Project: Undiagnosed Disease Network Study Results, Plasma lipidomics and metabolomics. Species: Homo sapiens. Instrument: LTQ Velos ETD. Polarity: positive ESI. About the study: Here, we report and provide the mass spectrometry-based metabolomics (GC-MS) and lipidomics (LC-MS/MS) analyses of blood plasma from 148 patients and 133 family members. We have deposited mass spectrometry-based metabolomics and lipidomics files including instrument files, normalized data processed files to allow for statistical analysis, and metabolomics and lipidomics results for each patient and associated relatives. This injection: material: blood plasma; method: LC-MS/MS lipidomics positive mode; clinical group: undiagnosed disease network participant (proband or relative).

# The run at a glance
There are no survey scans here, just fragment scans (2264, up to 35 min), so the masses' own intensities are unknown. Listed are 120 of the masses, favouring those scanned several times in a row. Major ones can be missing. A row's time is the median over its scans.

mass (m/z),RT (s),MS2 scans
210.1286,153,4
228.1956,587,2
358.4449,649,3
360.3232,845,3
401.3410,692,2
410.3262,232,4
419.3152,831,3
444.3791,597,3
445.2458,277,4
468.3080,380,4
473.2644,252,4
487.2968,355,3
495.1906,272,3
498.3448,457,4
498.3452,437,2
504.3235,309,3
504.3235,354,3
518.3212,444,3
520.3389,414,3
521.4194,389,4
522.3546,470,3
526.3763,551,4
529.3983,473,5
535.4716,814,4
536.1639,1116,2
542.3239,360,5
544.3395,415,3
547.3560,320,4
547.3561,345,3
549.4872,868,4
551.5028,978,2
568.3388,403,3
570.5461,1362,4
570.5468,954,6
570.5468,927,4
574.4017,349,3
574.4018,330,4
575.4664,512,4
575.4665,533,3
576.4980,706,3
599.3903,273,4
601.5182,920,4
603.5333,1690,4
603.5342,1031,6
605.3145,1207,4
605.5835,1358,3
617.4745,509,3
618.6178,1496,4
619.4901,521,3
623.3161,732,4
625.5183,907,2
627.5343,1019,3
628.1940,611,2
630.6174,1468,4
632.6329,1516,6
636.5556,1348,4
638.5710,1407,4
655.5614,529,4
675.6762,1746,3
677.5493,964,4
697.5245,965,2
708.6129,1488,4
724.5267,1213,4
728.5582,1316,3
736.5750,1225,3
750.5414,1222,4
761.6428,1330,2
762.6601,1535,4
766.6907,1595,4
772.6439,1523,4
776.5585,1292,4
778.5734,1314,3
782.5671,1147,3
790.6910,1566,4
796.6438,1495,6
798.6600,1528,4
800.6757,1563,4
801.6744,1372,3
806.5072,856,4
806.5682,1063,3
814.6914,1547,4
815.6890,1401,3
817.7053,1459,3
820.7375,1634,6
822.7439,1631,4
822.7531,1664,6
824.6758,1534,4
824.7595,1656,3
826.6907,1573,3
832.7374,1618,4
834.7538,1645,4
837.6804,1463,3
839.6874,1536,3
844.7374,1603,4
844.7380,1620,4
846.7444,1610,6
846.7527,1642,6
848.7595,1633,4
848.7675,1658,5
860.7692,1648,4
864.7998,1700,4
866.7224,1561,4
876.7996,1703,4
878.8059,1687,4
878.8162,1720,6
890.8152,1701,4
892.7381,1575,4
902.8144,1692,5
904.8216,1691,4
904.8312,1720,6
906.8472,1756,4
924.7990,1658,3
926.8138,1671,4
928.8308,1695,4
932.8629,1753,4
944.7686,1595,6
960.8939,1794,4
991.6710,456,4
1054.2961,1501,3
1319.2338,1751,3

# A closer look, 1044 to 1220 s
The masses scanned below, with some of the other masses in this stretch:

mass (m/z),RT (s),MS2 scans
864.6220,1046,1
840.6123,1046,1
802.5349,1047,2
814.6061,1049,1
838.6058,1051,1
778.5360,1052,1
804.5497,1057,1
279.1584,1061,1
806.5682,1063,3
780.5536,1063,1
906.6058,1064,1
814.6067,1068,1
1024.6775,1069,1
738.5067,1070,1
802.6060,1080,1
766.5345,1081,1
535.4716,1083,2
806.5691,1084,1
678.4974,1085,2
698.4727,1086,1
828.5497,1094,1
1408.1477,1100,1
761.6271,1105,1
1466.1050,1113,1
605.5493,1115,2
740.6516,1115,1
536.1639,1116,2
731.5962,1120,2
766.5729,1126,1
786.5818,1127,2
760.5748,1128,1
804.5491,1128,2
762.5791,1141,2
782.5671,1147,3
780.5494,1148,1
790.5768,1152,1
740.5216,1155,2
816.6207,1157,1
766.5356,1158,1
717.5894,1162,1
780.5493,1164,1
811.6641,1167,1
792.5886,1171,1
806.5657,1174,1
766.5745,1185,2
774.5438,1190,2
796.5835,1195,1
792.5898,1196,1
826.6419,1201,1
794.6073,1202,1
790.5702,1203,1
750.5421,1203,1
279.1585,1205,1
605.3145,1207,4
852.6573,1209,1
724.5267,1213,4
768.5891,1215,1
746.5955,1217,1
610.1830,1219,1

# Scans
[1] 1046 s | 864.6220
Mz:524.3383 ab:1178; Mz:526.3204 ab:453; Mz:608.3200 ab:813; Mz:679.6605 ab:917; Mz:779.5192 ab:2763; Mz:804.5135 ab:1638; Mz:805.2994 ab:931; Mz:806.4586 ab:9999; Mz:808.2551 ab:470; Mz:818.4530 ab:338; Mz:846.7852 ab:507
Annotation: Ion formula probably C46H90NO11S+. This scan alone may not settle the call. Much of the strong signal is not assigned to this ion.

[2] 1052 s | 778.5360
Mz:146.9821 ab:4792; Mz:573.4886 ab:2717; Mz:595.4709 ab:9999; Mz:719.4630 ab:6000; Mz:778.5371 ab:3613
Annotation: Ion formula probably C42H78NNaO8P+. Likely class: Glycerophospholipids.
Peaks:
- 146.9821 = C2H5NaO4P+
- 573.4886 = C37H65O4+
- 719.4630 = C39H69NaO8P+
- 778.5371 = C42H78NNaO8P+ (precursor)

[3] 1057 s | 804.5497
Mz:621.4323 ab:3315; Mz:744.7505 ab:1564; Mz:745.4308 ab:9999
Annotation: Ion formula probably C44H80NNaO8P+. Much of the strong signal is not assigned to this ion.

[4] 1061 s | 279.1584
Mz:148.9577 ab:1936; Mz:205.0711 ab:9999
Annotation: The ion is C16H23O4+. This scan alone may not settle the call. Much of the strong signal is not assigned to this ion.

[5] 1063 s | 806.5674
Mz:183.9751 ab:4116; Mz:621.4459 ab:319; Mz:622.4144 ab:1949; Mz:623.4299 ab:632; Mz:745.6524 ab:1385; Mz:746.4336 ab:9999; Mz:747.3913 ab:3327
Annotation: Ion formula probably C46H81NO8P+. This scan alone may not settle the call. Much of the strong signal is not assigned to this ion.

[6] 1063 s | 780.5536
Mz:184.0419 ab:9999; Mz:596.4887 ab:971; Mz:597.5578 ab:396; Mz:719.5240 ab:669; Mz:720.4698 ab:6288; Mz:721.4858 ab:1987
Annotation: Ion formula probably C44H79NO8P+.

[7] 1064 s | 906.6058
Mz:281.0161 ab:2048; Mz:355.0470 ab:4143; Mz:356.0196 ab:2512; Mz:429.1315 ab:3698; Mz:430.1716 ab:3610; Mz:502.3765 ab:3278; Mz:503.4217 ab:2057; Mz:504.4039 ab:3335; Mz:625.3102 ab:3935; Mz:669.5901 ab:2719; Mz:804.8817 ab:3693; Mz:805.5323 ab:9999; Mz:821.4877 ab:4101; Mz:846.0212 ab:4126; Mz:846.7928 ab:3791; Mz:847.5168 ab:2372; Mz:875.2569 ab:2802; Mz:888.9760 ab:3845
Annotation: Ion formula probably C47H89NO13P+. Another ion of the same compound would help confirm this.

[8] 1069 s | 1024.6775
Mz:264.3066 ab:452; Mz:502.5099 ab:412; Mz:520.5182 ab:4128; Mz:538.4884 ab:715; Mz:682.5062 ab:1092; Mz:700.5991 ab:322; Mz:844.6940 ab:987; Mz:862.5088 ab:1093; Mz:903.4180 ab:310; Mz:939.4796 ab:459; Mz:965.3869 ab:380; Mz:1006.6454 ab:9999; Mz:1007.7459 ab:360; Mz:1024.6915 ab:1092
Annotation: Ion formula probably C52H98NO18+. This scan alone may not settle the call.
Peaks:
- 1006.6454 = C52H94O18+•

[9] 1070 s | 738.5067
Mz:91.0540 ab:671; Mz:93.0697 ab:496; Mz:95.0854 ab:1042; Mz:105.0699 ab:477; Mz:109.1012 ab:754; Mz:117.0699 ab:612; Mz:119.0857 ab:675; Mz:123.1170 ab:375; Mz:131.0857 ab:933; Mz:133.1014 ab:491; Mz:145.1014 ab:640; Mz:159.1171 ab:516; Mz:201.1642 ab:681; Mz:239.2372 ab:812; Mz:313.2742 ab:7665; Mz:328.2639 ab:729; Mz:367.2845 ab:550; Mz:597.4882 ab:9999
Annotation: PE 36:5, C41H72NO8P, [M+H]+; phosphatidylethanolamine by its class-specific fragments. Only the total of carbons and double bonds is known.
Peaks:
- 91.0540 = C7H7+
- 93.0697 = C7H9+
- 95.0854 = C7H11+
- 105.0699 = C8H9+
- 109.1012 = C8H13+
- 117.0699 = C9H9+
- 119.0857 = C9H11+
- 131.0857 = C10H11+
- 133.1014 = C10H13+
- 145.1014 = C11H13+
- 159.1171 = C12H15+
- 201.1642 = C15H21+
- 239.2372 = C16H31O+
- 313.2742 = C19H37O3+
- 328.2639 = C22H34NO+
- 367.2845 = C22H39O4+
- 597.4882 = C39H65O4+

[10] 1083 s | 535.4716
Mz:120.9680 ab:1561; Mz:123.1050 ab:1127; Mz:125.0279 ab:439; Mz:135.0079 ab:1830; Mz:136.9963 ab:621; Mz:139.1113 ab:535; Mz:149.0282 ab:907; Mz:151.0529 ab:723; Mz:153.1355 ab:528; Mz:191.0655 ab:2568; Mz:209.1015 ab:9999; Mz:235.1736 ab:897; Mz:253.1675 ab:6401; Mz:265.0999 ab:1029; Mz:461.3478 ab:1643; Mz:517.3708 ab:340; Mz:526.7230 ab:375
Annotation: The ion is C34H63O4+. This scan alone may not settle the call. Much of the strong signal is not assigned to this ion.

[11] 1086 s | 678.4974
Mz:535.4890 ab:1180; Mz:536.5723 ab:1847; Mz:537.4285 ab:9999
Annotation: Likely inorganic or metal-containing ion. This scan alone may not settle the call.

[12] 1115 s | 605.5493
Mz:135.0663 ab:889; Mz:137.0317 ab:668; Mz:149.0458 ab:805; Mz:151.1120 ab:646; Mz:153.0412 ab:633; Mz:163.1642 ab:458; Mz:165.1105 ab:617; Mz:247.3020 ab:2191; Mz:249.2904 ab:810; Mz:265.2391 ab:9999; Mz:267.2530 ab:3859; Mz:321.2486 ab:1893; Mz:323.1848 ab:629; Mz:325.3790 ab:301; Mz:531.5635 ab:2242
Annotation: The ion is C39H73O4+. This scan alone may not settle the call. Much of the strong signal is not assigned to this ion.

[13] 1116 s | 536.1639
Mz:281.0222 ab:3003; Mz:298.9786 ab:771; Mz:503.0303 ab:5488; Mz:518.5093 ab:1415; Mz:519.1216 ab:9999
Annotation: Likely siloxane background ion. This scan alone may not settle the call.

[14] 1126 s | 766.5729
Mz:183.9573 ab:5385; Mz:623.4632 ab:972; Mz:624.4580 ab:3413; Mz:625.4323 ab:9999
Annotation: Ion formula probably C44H81NO7P+. Much of the strong signal is not assigned to this ion.

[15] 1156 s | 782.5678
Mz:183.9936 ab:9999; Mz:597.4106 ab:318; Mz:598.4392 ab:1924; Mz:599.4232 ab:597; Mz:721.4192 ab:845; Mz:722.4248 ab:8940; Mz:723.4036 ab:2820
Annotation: Ion formula probably C44H81NO8P+.

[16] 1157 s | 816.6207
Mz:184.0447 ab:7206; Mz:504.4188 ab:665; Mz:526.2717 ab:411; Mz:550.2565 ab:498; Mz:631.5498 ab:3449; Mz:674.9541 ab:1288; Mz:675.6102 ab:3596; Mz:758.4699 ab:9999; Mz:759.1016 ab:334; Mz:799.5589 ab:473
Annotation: Ion formula probably C44H87N3O8P+. Another ion of the same compound would help confirm this.

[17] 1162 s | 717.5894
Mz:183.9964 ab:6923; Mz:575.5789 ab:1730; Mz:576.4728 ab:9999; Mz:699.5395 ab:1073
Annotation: Ion formula probably C40H82N2O6P+.

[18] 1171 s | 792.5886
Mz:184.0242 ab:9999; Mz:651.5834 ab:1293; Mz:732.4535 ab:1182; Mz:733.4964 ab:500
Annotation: Ion formula probably C46H83NO7P+.

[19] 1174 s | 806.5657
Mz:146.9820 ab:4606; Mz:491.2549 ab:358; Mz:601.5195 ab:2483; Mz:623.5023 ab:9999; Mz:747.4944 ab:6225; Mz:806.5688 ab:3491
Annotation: Probably PC 36:3, C44H82NO8P, as [M+Na]+.
Peaks:
- 146.9820 = C2H5NaO4P+
- 601.5195 = C39H69O4+
- 747.4944 = C41H73NaO8P+
- 806.5688 = C44H82NNaO8P+ (precursor)

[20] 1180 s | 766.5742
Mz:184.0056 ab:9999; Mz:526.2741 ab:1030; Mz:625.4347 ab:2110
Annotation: Ion formula probably C44H81NO7P+.

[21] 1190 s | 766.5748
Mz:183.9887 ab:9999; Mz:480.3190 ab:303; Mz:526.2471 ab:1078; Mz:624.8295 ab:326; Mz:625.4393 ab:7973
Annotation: Ion formula probably C44H81NO7P+. This scan alone may not settle the call.

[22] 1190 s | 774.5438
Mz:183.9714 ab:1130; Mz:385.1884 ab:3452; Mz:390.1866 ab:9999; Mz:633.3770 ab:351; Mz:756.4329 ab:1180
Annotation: The ion is C45H77NO7P+. This scan alone may not settle the call.

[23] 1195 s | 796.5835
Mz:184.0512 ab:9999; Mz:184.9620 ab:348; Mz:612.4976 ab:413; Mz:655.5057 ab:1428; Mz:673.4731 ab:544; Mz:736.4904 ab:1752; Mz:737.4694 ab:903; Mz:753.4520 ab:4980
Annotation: Ion formula probably C45H83NO8P+. Likely class: Glycerophospholipids. This scan alone may not settle the call.
Peaks:
- 184.0512 = C12H8O2+•
- 655.5057 = C38H72O6P+

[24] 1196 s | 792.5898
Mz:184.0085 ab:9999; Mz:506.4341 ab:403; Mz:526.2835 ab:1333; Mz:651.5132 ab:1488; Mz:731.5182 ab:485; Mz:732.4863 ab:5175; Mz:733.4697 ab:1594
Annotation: Ion formula probably C46H83NO7P+. This scan alone may not settle the call.

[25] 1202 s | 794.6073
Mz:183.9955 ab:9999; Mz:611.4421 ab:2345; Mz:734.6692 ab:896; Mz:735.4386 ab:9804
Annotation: Ion formula probably C46H85NO7P+. Likely class: Glycerophospholipids. This scan alone may not settle the call.
Peaks:
- 611.4421 = C35H64O6P+

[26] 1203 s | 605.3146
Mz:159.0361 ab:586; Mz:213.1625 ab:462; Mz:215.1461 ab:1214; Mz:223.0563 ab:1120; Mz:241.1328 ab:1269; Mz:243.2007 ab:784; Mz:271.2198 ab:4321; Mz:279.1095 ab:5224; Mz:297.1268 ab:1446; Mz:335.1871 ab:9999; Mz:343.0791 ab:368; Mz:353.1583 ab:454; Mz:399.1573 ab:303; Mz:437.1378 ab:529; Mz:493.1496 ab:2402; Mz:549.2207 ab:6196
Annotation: The ion is C33H51O6P2+. This scan alone may not settle the call.

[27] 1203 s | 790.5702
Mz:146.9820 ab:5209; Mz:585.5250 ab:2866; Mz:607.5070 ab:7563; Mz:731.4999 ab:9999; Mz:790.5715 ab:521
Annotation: Likely formula C44H82NO7P ([M+Na]+, ion C44H82NNaO7P+). Likely class: Glycerophospholipids.
Peaks:
- 146.9820 = C2H5NaO4P+
- 585.5250 = C39H69O3+
- 731.4999 = C41H73NaO7P+
- 790.5715 = C44H82NNaO7P+ (precursor)

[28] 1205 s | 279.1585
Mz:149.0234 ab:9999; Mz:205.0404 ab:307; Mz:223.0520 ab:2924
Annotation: Tentatively Dibutyl phthalate, CCCCOC(=O)c1ccccc1C(=O)OCCCC or a related isomer (C16H22O4, [M+H]+).
Peaks:
- 149.0234 = C8H5O3+

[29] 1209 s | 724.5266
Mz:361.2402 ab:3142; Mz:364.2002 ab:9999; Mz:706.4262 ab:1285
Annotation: Ion formula probably C41H75NO7P+. This scan alone may not settle the call.
Peaks:
- 361.2402 = C25H31NO+•

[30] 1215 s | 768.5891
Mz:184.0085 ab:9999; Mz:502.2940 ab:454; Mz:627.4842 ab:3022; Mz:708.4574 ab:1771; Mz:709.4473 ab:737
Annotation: Ion formula probably C44H83NO7P+. This scan alone may not settle the call.

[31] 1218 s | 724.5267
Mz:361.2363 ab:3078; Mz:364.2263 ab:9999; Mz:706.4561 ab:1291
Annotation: Ion formula probably C41H75NO7P+. This scan alone may not settle the call.

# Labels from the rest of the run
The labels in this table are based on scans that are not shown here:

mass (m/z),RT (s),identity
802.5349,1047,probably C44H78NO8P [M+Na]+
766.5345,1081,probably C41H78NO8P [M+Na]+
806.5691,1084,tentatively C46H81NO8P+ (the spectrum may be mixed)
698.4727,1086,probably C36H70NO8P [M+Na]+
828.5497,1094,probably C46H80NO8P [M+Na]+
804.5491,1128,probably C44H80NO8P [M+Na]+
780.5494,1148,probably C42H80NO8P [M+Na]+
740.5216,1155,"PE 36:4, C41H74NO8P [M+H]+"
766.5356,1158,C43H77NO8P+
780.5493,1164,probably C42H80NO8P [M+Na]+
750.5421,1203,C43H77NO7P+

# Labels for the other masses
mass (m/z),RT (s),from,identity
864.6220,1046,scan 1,tentatively C46H90NO11S+ (the spectrum may be mixed)
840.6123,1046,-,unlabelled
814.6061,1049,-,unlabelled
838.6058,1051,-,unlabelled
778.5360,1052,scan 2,tentatively C42H78NNaO8P+
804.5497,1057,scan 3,tentatively C44H80NNaO8P+ (the spectrum may be mixed)
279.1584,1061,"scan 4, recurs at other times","probably C16H23O4+ (the spectrum may be mixed) (perhaps background, or a peak's tail)"
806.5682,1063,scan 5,tentatively C46H81NO8P+ (the spectrum may be mixed)
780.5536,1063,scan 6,tentatively C44H79NO8P+
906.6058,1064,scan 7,tentatively C47H89NO13P+
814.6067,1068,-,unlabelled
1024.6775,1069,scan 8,tentatively C52H98NO18+
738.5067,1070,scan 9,"PE 36:5, C41H72NO8P [M+H]+"
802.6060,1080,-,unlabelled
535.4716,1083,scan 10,probably C34H63O4+ (the spectrum may be mixed)
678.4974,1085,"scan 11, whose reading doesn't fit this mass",unlabelled
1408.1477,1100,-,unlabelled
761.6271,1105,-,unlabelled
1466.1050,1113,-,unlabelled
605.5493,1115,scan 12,probably C39H73O4+ (the spectrum may be mixed)
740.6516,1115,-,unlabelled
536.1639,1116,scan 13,probably a siloxane background ion
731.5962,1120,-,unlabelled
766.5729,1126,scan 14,tentatively C44H81NO7P+ (the spectrum may be mixed)
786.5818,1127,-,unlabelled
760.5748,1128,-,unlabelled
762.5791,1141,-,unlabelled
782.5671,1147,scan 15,tentatively C44H81NO8P+
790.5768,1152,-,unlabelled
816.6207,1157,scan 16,tentatively C44H87N3O8P+
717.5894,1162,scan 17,tentatively C40H82N2O6P+
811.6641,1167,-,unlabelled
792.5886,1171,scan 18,tentatively C46H83NO7P+
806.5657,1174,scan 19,"likely PC 36:3, C44H82NO8P [M+Na]+"
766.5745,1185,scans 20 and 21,tentatively C44H81NO7P+
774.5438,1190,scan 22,probably C45H77NO7P+
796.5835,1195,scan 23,tentatively C45H83NO8P+
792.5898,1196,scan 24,tentatively C46H83NO7P+
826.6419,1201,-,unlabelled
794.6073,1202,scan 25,tentatively C46H85NO7P+
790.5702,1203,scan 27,probably C44H82NO7P [M+Na]+
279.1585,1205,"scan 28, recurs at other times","tentatively Dibutyl phthalate or an isomer, C16H22O4 [M+H]+, usually a lab contaminant (perhaps background, or a peak's tail)"
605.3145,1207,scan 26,probably C33H51O6P2+
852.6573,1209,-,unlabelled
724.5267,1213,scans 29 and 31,tentatively C41H75NO7P+
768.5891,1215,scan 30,tentatively C44H83NO7P+
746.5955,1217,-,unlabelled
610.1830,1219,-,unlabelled